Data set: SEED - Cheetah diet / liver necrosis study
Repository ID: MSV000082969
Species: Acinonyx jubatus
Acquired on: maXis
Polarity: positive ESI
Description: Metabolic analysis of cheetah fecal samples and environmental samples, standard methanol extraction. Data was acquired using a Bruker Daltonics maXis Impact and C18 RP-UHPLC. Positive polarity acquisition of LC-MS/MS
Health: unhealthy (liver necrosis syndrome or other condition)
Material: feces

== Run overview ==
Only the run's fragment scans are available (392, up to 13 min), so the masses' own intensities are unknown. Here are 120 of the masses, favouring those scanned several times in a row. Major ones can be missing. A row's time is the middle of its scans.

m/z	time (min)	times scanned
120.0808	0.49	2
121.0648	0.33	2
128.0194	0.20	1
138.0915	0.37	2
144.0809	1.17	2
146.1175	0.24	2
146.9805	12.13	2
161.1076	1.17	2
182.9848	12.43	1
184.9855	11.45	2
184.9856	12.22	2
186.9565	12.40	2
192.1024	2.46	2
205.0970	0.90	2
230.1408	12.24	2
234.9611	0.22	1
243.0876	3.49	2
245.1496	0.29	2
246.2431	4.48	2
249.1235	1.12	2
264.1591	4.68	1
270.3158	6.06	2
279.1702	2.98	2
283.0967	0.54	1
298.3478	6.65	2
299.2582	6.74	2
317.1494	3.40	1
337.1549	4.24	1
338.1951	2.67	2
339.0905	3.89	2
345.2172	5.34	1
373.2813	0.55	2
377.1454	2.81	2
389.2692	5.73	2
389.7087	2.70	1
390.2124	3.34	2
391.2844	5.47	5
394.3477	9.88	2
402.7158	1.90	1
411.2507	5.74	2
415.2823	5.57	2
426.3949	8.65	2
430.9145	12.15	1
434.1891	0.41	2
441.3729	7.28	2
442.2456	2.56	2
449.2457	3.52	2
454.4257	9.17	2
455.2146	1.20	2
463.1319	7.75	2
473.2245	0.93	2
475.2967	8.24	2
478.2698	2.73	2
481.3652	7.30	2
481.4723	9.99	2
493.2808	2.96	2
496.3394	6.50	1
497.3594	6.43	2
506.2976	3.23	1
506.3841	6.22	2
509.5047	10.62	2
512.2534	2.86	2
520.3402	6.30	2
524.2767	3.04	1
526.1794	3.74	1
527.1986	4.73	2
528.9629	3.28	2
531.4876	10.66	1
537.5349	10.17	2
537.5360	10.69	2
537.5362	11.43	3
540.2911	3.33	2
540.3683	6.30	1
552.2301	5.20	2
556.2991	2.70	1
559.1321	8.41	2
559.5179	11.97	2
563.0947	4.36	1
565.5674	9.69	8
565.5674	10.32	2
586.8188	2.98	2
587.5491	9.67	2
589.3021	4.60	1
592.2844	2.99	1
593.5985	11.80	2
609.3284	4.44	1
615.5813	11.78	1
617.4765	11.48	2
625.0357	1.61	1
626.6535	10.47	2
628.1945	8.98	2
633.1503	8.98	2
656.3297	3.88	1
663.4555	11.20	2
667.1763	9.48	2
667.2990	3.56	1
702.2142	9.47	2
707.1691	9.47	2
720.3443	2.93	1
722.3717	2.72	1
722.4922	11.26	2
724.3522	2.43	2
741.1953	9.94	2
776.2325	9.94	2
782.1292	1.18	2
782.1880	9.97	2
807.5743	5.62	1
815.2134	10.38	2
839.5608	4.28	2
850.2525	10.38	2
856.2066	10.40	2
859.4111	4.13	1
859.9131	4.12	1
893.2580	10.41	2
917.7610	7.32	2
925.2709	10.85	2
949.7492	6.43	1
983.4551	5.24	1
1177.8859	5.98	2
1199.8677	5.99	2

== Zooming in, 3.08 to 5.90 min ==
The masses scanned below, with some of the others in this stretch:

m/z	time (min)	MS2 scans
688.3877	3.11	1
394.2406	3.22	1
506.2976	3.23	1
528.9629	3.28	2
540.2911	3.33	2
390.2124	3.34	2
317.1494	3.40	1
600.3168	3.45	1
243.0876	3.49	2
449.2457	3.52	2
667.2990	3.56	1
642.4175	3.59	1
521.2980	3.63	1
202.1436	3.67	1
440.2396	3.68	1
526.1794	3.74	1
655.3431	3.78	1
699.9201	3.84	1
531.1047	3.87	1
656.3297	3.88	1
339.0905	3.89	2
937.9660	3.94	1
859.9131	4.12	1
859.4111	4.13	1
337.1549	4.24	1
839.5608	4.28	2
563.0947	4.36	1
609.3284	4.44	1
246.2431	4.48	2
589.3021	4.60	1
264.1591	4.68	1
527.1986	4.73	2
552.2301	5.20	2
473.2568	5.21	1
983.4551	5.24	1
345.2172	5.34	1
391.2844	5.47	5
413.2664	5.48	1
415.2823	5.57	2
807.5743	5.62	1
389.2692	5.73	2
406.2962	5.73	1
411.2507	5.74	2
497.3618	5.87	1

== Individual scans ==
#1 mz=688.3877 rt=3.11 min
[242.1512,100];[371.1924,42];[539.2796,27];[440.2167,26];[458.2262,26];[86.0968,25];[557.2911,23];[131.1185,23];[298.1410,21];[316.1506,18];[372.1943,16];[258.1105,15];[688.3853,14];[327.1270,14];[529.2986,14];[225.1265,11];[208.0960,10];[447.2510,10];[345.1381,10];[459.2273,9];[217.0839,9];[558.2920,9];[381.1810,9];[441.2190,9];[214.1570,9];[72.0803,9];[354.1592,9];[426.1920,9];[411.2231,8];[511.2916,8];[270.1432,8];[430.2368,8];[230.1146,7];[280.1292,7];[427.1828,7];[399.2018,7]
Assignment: Ion C30H54N7O11+, likely [M+H]+ of C30H53N7O11; structure open.
Annotated peaks: 72.0803: C4H10N+ | 86.0968: C5H12N+ | 131.1185: C6H15N2O+ | 217.0839: C9H9N6O+ | 225.1265: C14H15N3+• | 258.1105: C11H12N7O+ | 280.1292: C13H18N3O4+ | 316.1506: C13H22N3O6+ | 327.1270: C8H19N6O8+ | 399.2018: C20H31O8+ | 427.1828: C18H27N4O8+ | 440.2167: C21H32N2O8+• | 529.2986: C23H41N6O8+ | 539.2796: C21H41N5O11+• | 688.3853: precursor

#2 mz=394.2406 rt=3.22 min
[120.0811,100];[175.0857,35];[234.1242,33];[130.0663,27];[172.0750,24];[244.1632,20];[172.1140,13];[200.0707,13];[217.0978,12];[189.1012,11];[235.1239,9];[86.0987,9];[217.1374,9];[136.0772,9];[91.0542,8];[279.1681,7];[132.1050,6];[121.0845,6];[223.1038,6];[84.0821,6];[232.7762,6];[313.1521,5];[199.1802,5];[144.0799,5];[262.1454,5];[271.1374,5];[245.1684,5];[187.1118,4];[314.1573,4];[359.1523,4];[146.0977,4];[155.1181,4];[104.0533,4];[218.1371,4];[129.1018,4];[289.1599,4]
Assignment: Small ions: 120.0811 C8H10N+, 91.0542 C7H7+. Often a marker: 120.0811 (phenylalanine immonium); isomers are possible. Formula: undetermined. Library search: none.

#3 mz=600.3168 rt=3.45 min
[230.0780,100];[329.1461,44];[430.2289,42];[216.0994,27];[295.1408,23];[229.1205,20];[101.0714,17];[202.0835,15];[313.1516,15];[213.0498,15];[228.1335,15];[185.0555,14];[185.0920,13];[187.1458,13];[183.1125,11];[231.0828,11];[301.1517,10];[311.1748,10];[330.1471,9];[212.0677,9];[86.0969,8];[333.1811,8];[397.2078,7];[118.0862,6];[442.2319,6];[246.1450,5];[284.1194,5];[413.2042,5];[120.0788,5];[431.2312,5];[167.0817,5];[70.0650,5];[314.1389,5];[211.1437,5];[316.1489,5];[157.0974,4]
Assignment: Small ions: 167.0817 C8H11N2O2+, 118.0862 C5H12NO2+, 101.0714 C4H9N2O+, 86.0969 C5H12N+. Formula: undetermined. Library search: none.

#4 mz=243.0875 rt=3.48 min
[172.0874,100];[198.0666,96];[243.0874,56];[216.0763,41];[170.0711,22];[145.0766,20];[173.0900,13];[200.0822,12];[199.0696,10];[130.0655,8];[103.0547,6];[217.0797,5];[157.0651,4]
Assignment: Putatively lumichrome (C12H10N4O2, [M+H]+): Cc1cc2nc3[nH]c(=O)[nH]c(=O)c3nc2cc1C.
Annotated peaks: 103.0547: C8H7+ | 130.0655: C9H8N+ | 145.0766: C9H9N2+ | 170.0711: C10H8N3+ | 172.0874: C10H10N3+ | 198.0666: C11H8N3O+ | 200.0822: C11H10N3O+ | 216.0763: C11H10N3O2+ | 243.0874: precursor

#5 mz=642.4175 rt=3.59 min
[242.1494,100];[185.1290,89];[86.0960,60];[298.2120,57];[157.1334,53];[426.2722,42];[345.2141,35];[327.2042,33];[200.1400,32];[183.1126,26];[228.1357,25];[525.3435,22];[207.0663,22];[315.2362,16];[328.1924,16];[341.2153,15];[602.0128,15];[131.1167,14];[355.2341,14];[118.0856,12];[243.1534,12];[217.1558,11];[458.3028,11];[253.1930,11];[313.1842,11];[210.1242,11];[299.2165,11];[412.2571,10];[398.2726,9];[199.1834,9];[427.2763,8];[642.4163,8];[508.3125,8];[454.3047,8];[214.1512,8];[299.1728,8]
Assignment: Ion C30H56N7O8+, likely [M+H]+ of C30H55N7O8; structure open. Class: Carboxylic acids and derivatives.
Annotated peaks: 86.0960: C5H12N+ | 118.0856: C5H12NO2+ | 157.1334: C8H17N2O+ | 183.1126: C9H15N2O2+ | 185.1290: C9H17N2O2+ | 200.1400: C9H18N3O2+ | 210.1242: C10H16N3O2+ | 217.1558: C10H21N2O3+ | 242.1494: C11H20N3O3+ | 298.2120: C15H28N3O3+ | 327.2042: C17H29NO5+• | 328.1924: C23H24N2+• | 341.2153: C11H29N6O6+ | 345.2141: C15H29N4O5+ | 398.2726: C14H36N7O6+ | 426.2722: C20H36N5O5+ | 508.3125: C25H42N5O6+ | 642.4163: precursor

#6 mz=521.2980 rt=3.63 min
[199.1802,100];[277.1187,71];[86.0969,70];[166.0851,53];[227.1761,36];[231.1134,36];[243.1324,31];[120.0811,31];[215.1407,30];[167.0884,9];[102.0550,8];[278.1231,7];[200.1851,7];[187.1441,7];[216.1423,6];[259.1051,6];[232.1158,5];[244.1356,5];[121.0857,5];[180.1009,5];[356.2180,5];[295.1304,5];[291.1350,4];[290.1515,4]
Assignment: Ion C26H41N4O7+, likely [M+H]+ of C26H40N4O7; structure open.
Annotated peaks: 86.0969: C5H12N+ | 102.0550: C4H8NO2+ | 120.0811: C8H10N+ | 166.0851: C7H10N4O+• | 187.1441: C9H19N2O2+ | 199.1802: C11H23N2O+ | 227.1761: C12H23N2O2+ | 231.1134: C13H15N2O2+ | 277.1187: C14H17N2O4+ | 291.1350: C15H19N2O4+ | 356.2180: C17H30N3O5+
Chance of each structure for C26H40N4O7 [M+H]+: CCC(C)C(N)C(=O)NC(C(=O)NC(CCC(=O)O)C(=O)NC(Cc1ccccc1)C(=O)O)C(C)CC (in silico) (11%) | CCC(C)C(N)C(=O)NC(CC(C)C)C(=O)NC(CCC(=O)O)C(=O)NC(Cc1ccccc1)C(=O)O (in silico) (4%) | CCC(C)C(NC(=O)C(N)CC(C)C)C(=O)NC(CCC(=O)O)C(=O)NC(Cc1ccccc1)C(=O)O (in silico) (4%) | not listed (81%)

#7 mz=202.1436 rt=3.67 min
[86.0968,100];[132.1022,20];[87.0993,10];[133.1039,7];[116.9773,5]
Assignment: Ion formula C10H20NO3+; adduct and structure open.
Annotated peaks: 86.0968: C5H12N+ | 132.1022: C6H14NO2+
Chance of each structure for C10H19NO3 [M+H]+: 2-(butanoylamino)hexanoic acid, CCCCC(NC(=O)CCC)C(=O)O (6%) | C4:0 N-Acyl Leucine, CCCC(=O)NC(CC(C)C)C(=O)O (4%) | not listed (90%)

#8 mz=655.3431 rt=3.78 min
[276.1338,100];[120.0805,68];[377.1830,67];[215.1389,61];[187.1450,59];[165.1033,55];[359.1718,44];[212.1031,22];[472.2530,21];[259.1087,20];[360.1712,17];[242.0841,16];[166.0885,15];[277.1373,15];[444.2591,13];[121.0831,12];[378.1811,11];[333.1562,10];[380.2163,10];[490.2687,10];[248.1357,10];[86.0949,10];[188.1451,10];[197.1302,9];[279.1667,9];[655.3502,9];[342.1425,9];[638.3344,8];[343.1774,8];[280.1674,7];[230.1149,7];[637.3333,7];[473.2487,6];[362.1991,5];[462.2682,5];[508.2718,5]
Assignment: Ion C33H47N6O8+, likely [M+H]+ of C33H46N6O8; structure open. Class: Carboxylic acids and derivatives.
Annotated peaks: 120.0805: C8H10N+ | 165.1033: C9H13N2O+ | 187.1450: C9H19N2O2+ | 212.1031: C9H14N3O3+ | 215.1389: C10H19N2O3+ | 242.0841: C17H10N2+• | 248.1357: C8H18N5O4+ | 259.1087: C14H15N2O3+ | 276.1338: C14H18N3O3+ | 279.1667: C10H23N4O5+ | 333.1562: C16H21N4O4+ | 343.1774: C18H23N4O3+ | 359.1718: C18H23N4O4+ | 360.1712: C22H22N3O2+ | 377.1830: C18H25N4O5+ | 378.1811: C22H24N3O3+ | 472.2530: C21H36N4O8+• | 508.2718: C31H34N5O2+ | 637.3333: C33H45N6O7+ | 655.3502: precursor
Chance of each structure for C33H46N6O8 [M+H]+: CCC(C)C(NC(=O)C(NC(=O)C(CCC(N)=O)NC(=O)C(N)Cc1ccccc1)C(C)O)C(=O)NC(Cc1ccccc1)C(=O)O (in silico) (13%) | CC(C)CC(NC(=O)C(NC(=O)C(CCC(N)=O)NC(=O)C(N)Cc1ccccc1)C(C)O)C(=O)NC(Cc1ccccc1)C(=O)O (in silico) (8%) | not listed (79%)

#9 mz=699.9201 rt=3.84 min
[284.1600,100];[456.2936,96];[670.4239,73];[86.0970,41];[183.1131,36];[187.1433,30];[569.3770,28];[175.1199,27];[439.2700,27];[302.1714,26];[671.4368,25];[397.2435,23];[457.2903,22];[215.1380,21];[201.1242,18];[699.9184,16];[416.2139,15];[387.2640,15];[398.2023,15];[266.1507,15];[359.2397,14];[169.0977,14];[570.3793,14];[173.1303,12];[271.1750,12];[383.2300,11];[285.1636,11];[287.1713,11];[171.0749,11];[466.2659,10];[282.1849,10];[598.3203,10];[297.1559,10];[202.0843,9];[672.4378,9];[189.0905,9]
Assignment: Small ions: 169.0977 C8H13N2O2+, 86.0970 C5H12N+. Often a marker: 86.0970 (leucine or isoleucine immonium); isomers are possible. Formula: undetermined. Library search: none.

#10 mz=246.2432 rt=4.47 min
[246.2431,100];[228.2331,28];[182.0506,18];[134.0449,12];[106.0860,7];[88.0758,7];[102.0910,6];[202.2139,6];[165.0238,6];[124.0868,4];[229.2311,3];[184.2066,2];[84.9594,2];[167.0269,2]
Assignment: Ion formula C14H32NO2+; adduct and structure open.
Annotated peaks: 88.0758: C4H10NO+ | 102.0910: C5H12NO+ | 106.0860: C4H12NO2+ | 184.2066: C12H26N+ | 228.2331: C14H30NO+ | 246.2431: precursor
Chance of each structure: 2-[decyl(2-hydroxyethyl)amino]ethanol, CCCCCCCCCCN(CCO)CCO as [M+H]+ (43%) | Myristic acid, CCCCCCCCCCCCCC(=O)O as [M+NH4]+ (12%) | not listed (45%)

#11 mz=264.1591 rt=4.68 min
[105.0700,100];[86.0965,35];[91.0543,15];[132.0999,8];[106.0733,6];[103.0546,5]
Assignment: Ion C15H22NO3+, likely [M+H]+ of C15H21NO3; structure open. This scan alone may not settle the call.
Annotated peaks: 86.0965: C5H12N+ | 91.0543: C7H7+ | 103.0546: C8H7+ | 105.0700: C8H9+

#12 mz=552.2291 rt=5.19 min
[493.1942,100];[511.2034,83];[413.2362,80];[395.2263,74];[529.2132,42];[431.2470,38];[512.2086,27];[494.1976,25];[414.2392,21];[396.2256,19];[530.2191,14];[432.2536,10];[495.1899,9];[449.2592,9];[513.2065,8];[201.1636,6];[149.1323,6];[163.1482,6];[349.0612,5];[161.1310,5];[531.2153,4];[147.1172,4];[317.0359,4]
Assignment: The ion is best explained as C28H32ClFN7O2+.
Annotated peaks: 149.1323: C11H17+ | 163.1482: C12H19+ | 201.1636: C15H21+ | 395.2263: C25H32ClN2+ | 396.2256: C21H28N6O2+• | 413.2362: C23H30FN4O2+ | 431.2470: C26H30FN5+• | 511.2034: C26H29ClFN6O2+

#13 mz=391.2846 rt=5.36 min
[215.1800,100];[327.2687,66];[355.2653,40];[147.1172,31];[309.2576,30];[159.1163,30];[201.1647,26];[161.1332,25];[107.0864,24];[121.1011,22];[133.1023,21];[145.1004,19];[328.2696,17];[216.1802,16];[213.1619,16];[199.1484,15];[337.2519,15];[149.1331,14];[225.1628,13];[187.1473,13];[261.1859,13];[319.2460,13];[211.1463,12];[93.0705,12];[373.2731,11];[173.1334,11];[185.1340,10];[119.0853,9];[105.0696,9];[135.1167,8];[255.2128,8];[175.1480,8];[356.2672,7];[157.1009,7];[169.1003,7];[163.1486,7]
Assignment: Putatively 12-Ketolithocholic acid (C24H38O4, [M+H]+): CC(CCC(=O)O)C1CCC2C3CCC4CC(O)CCC4(C)C3CC(=O)C12C.
Annotated peaks: 105.0696: C8H9+ | 107.0864: C8H11+ | 119.0853: C9H11+ | 121.1011: C9H13+ | 135.1167: C10H15+ | 145.1004: C11H13+ | 147.1172: C11H15+ | 149.1331: C11H17+ | 157.1009: C12H13+ | 159.1163: C12H15+ | 161.1332: C12H17+ | 163.1486: C12H19+ | 173.1334: C13H17+ | 175.1480: C13H19+ | 187.1473: C14H19+ | 199.1484: C15H19+ | 201.1647: C15H21+ | 215.1800: C16H23+ | 261.1859: C17H25O2+ | 309.2576: C23H33+ | 327.2687: C23H35O+ | 337.2519: C24H33O+ | 373.2731: C24H37O3+

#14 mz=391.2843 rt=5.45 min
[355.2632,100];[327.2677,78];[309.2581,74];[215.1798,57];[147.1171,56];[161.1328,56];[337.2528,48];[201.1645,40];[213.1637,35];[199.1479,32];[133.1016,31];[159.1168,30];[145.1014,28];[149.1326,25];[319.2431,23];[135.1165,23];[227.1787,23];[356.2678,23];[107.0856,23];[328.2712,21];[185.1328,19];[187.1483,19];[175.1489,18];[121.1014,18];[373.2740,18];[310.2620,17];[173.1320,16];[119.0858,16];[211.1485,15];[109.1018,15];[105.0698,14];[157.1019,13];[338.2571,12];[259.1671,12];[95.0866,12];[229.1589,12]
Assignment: Neutral formula C24H38O4 ([M+H]+); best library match 12-Ketolithocholic acid, SMILES CC(CCC(=O)O)C1CCC2C3CCC4CC(O)CCC4(C)C3CC(=O)C12C. A positional isomer or stereoisomer could give the same spectrum.
Annotated peaks: 95.0866: C7H11+ | 105.0698: C8H9+ | 107.0856: C8H11+ | 109.1018: C8H13+ | 119.0858: C9H11+ | 121.1014: C9H13+ | 133.1016: C10H13+ | 135.1165: C10H15+ | 145.1014: C11H13+ | 147.1171: C11H15+ | 149.1326: C11H17+ | 157.1019: C12H13+ | 159.1168: C12H15+ | 161.1328: C12H17+ | 173.1320: C13H17+ | 175.1489: C13H19+ | 185.1328: C14H17+ | 187.1483: C14H19+ | 199.1479: C15H19+ | 201.1645: C15H21+ | 211.1485: C16H19+ | 213.1637: C16H21+ | 215.1798: C16H23+ | 227.1787: C17H23+ | 229.1589: C16H21O+ | 309.2581: C23H33+ | 319.2431: C24H31+ | 327.2677: C23H35O+ | 337.2528: C24H33O+ | 355.2632: C24H35O2+ | 373.2740: C24H37O3+

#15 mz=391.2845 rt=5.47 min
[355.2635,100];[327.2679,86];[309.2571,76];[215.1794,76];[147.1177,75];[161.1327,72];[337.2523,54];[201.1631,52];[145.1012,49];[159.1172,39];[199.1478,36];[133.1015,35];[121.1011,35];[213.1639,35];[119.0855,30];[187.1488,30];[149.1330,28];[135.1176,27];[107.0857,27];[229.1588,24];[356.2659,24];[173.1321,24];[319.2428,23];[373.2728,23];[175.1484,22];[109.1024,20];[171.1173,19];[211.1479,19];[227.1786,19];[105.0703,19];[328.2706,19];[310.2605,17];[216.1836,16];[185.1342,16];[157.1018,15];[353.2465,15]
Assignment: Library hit: 12-Ketolithocholic acid; C24H38O4; [M+H]+; CC(CCC(=O)O)C1CCC2C3CCC4CC(O)CCC4(C)C3CC(=O)C12C. Compound class: Lipids and lipid-like molecules > Steroids and steroid derivatives.
Annotated peaks: 105.0703: C8H9+ | 107.0857: C8H11+ | 119.0855: C9H11+ | 121.1011: C9H13+ | 133.1015: C10H13+ | 135.1176: C10H15+ | 145.1012: C11H13+ | 147.1177: C11H15+ | 149.1330: C11H17+ | 157.1018: C12H13+ | 159.1172: C12H15+ | 161.1327: C12H17+ | 171.1173: C13H15+ | 173.1321: C13H17+ | 175.1484: C13H19+ | 187.1488: C14H19+ | 199.1478: C15H19+ | 201.1631: C15H21+ | 211.1479: C16H19+ | 213.1639: C16H21+ | 215.1794: C16H23+ | 227.1786: C17H23+ | 229.1588: C16H21O+ | 309.2571: C23H33+ | 319.2428: C24H31+ | 327.2679: C23H35O+ | 337.2523: C24H33O+ | 355.2635: C24H35O2+ | 373.2728: C24H37O3+

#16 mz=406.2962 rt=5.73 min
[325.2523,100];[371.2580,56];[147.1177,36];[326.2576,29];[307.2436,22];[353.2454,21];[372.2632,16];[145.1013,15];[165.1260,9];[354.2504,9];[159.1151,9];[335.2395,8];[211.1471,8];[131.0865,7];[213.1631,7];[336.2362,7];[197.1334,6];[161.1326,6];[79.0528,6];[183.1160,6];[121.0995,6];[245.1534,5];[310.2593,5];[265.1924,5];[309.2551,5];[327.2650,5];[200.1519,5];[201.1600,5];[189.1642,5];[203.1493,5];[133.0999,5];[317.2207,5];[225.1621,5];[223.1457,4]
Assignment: Ion formula C24H40NO4+; adduct and structure open. This scan alone may not settle the call.
Annotated peaks: 131.0865: C10H11+ | 145.1013: C11H13+ | 147.1177: C11H15+ | 161.1326: C12H17+ | 183.1160: C14H15+ | 189.1642: C14H21+ | 197.1334: C15H17+ | 213.1631: C16H21+ | 245.1534: C16H21O2+ | 325.2523: C23H33O+ | 371.2580: C24H35O3+

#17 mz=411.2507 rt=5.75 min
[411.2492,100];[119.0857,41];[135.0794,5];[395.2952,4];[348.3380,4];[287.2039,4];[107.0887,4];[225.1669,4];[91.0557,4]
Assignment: Tentatively 3,12-Diketocholanic acid, CC(CCC(=O)O)C1CCC2C3CCC4CC(=O)CCC4(C)C3CC(=O)C12C (C24H36O4, [M+Na]+). This scan alone may not settle the call.
Annotated peaks: 119.0857: C9H11+ | 411.2492: precursor
Chance of each structure for C24H36O4 [M+Na]+: 3,12-Diketocholanic acid, CC(CCC(=O)O)C1CCC2C3CCC4CC(=O)CCC4(C)C3CC(=O)C12C (52%) | 3,7-Diketocholanic acid, CC(CCC(=O)O)C1CCC2C3C(=O)CC4CC(=O)CCC4(C)C3CCC12C (9%) | 3,6-Diketocholanic acid, CC(CCC(=O)O)C1CCC2C3CC(=O)C4CC(=O)CCC4(C)C3CCC12C (7%) | not listed (32%)

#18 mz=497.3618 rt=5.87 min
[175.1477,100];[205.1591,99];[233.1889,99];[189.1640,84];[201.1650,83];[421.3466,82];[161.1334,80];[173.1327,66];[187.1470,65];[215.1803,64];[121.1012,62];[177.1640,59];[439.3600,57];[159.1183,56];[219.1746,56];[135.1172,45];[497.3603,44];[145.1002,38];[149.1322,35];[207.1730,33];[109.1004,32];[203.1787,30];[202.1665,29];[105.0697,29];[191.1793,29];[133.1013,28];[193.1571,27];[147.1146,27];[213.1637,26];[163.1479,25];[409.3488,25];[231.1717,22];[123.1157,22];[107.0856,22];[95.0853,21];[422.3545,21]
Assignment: Small ions: 173.1327 C13H17+, 163.1479 C12H19+, 149.1322 C11H17+, 135.1172 C10H15+, 133.1013 C10H13+, 121.1012 C9H13+, 107.0856 C8H11+, 105.0697 C8H9+, 95.0853 C7H11+. Formula: undetermined. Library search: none.

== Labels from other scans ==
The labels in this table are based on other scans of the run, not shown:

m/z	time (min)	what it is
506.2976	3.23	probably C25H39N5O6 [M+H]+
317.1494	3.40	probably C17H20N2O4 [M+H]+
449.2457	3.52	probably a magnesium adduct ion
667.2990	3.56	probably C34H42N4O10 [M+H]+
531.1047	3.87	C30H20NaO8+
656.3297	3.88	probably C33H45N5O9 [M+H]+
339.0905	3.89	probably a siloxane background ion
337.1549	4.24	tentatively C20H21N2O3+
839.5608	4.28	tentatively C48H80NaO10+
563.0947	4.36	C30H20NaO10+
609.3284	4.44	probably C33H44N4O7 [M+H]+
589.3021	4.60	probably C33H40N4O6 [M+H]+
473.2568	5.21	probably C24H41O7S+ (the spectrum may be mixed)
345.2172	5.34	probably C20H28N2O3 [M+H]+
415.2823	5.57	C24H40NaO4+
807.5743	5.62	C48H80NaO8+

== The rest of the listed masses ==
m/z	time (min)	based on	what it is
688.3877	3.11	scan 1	probably C30H53N7O11 [M+H]+
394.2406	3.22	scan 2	unlabelled
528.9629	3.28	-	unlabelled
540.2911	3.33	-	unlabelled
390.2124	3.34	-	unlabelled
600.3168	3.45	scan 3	unlabelled
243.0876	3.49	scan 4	putatively lumichrome, C12H10N4O2 [M+H]+
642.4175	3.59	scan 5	probably C30H55N7O8 [M+H]+
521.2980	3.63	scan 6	probably C26H40N4O7 [M+H]+
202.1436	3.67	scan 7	C10H20NO3+
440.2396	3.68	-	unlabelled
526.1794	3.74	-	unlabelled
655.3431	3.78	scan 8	probably C33H46N6O8 [M+H]+
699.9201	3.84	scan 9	unlabelled
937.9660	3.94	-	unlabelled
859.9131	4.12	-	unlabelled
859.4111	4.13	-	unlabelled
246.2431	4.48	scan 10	C14H32NO2+
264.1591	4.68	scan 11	probably C15H21NO3 [M+H]+
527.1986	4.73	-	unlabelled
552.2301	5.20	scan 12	C28H32ClFN7O2+
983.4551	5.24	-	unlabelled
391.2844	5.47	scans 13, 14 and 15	putatively 12-Ketolithocholic acid, C24H38O4 [M+H]+
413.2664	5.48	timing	probably [M+Na]+ of the molecule that gives 391.2844 (putatively 12-Ketolithocholic acid)
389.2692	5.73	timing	probably [M+H]+ of the molecule that gives 411.2507 (tentatively 3,12-Diketocholanic acid)
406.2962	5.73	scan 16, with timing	probably [M+NH4]+ of the molecule that gives 411.2507 (tentatively 3,12-Diketocholanic acid)
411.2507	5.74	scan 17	tentatively 3,12-Diketocholanic acid, C24H36O4 [M+Na]+
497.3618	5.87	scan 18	unlabelled

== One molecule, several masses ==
- At 5.47 min, 2 masses probably come from one molecule, putatively 12-Ketolithocholic acid (C24H38O4): 391.2844 [M+H]+ and 413.2664 [M+Na]+.
- At 5.74 min, 3 masses probably come from one molecule, tentatively 3,12-Diketocholanic acid (C24H36O4): 411.2507 [M+Na]+, 389.2692 [M+H]+ and 406.2962 [M+NH4]+.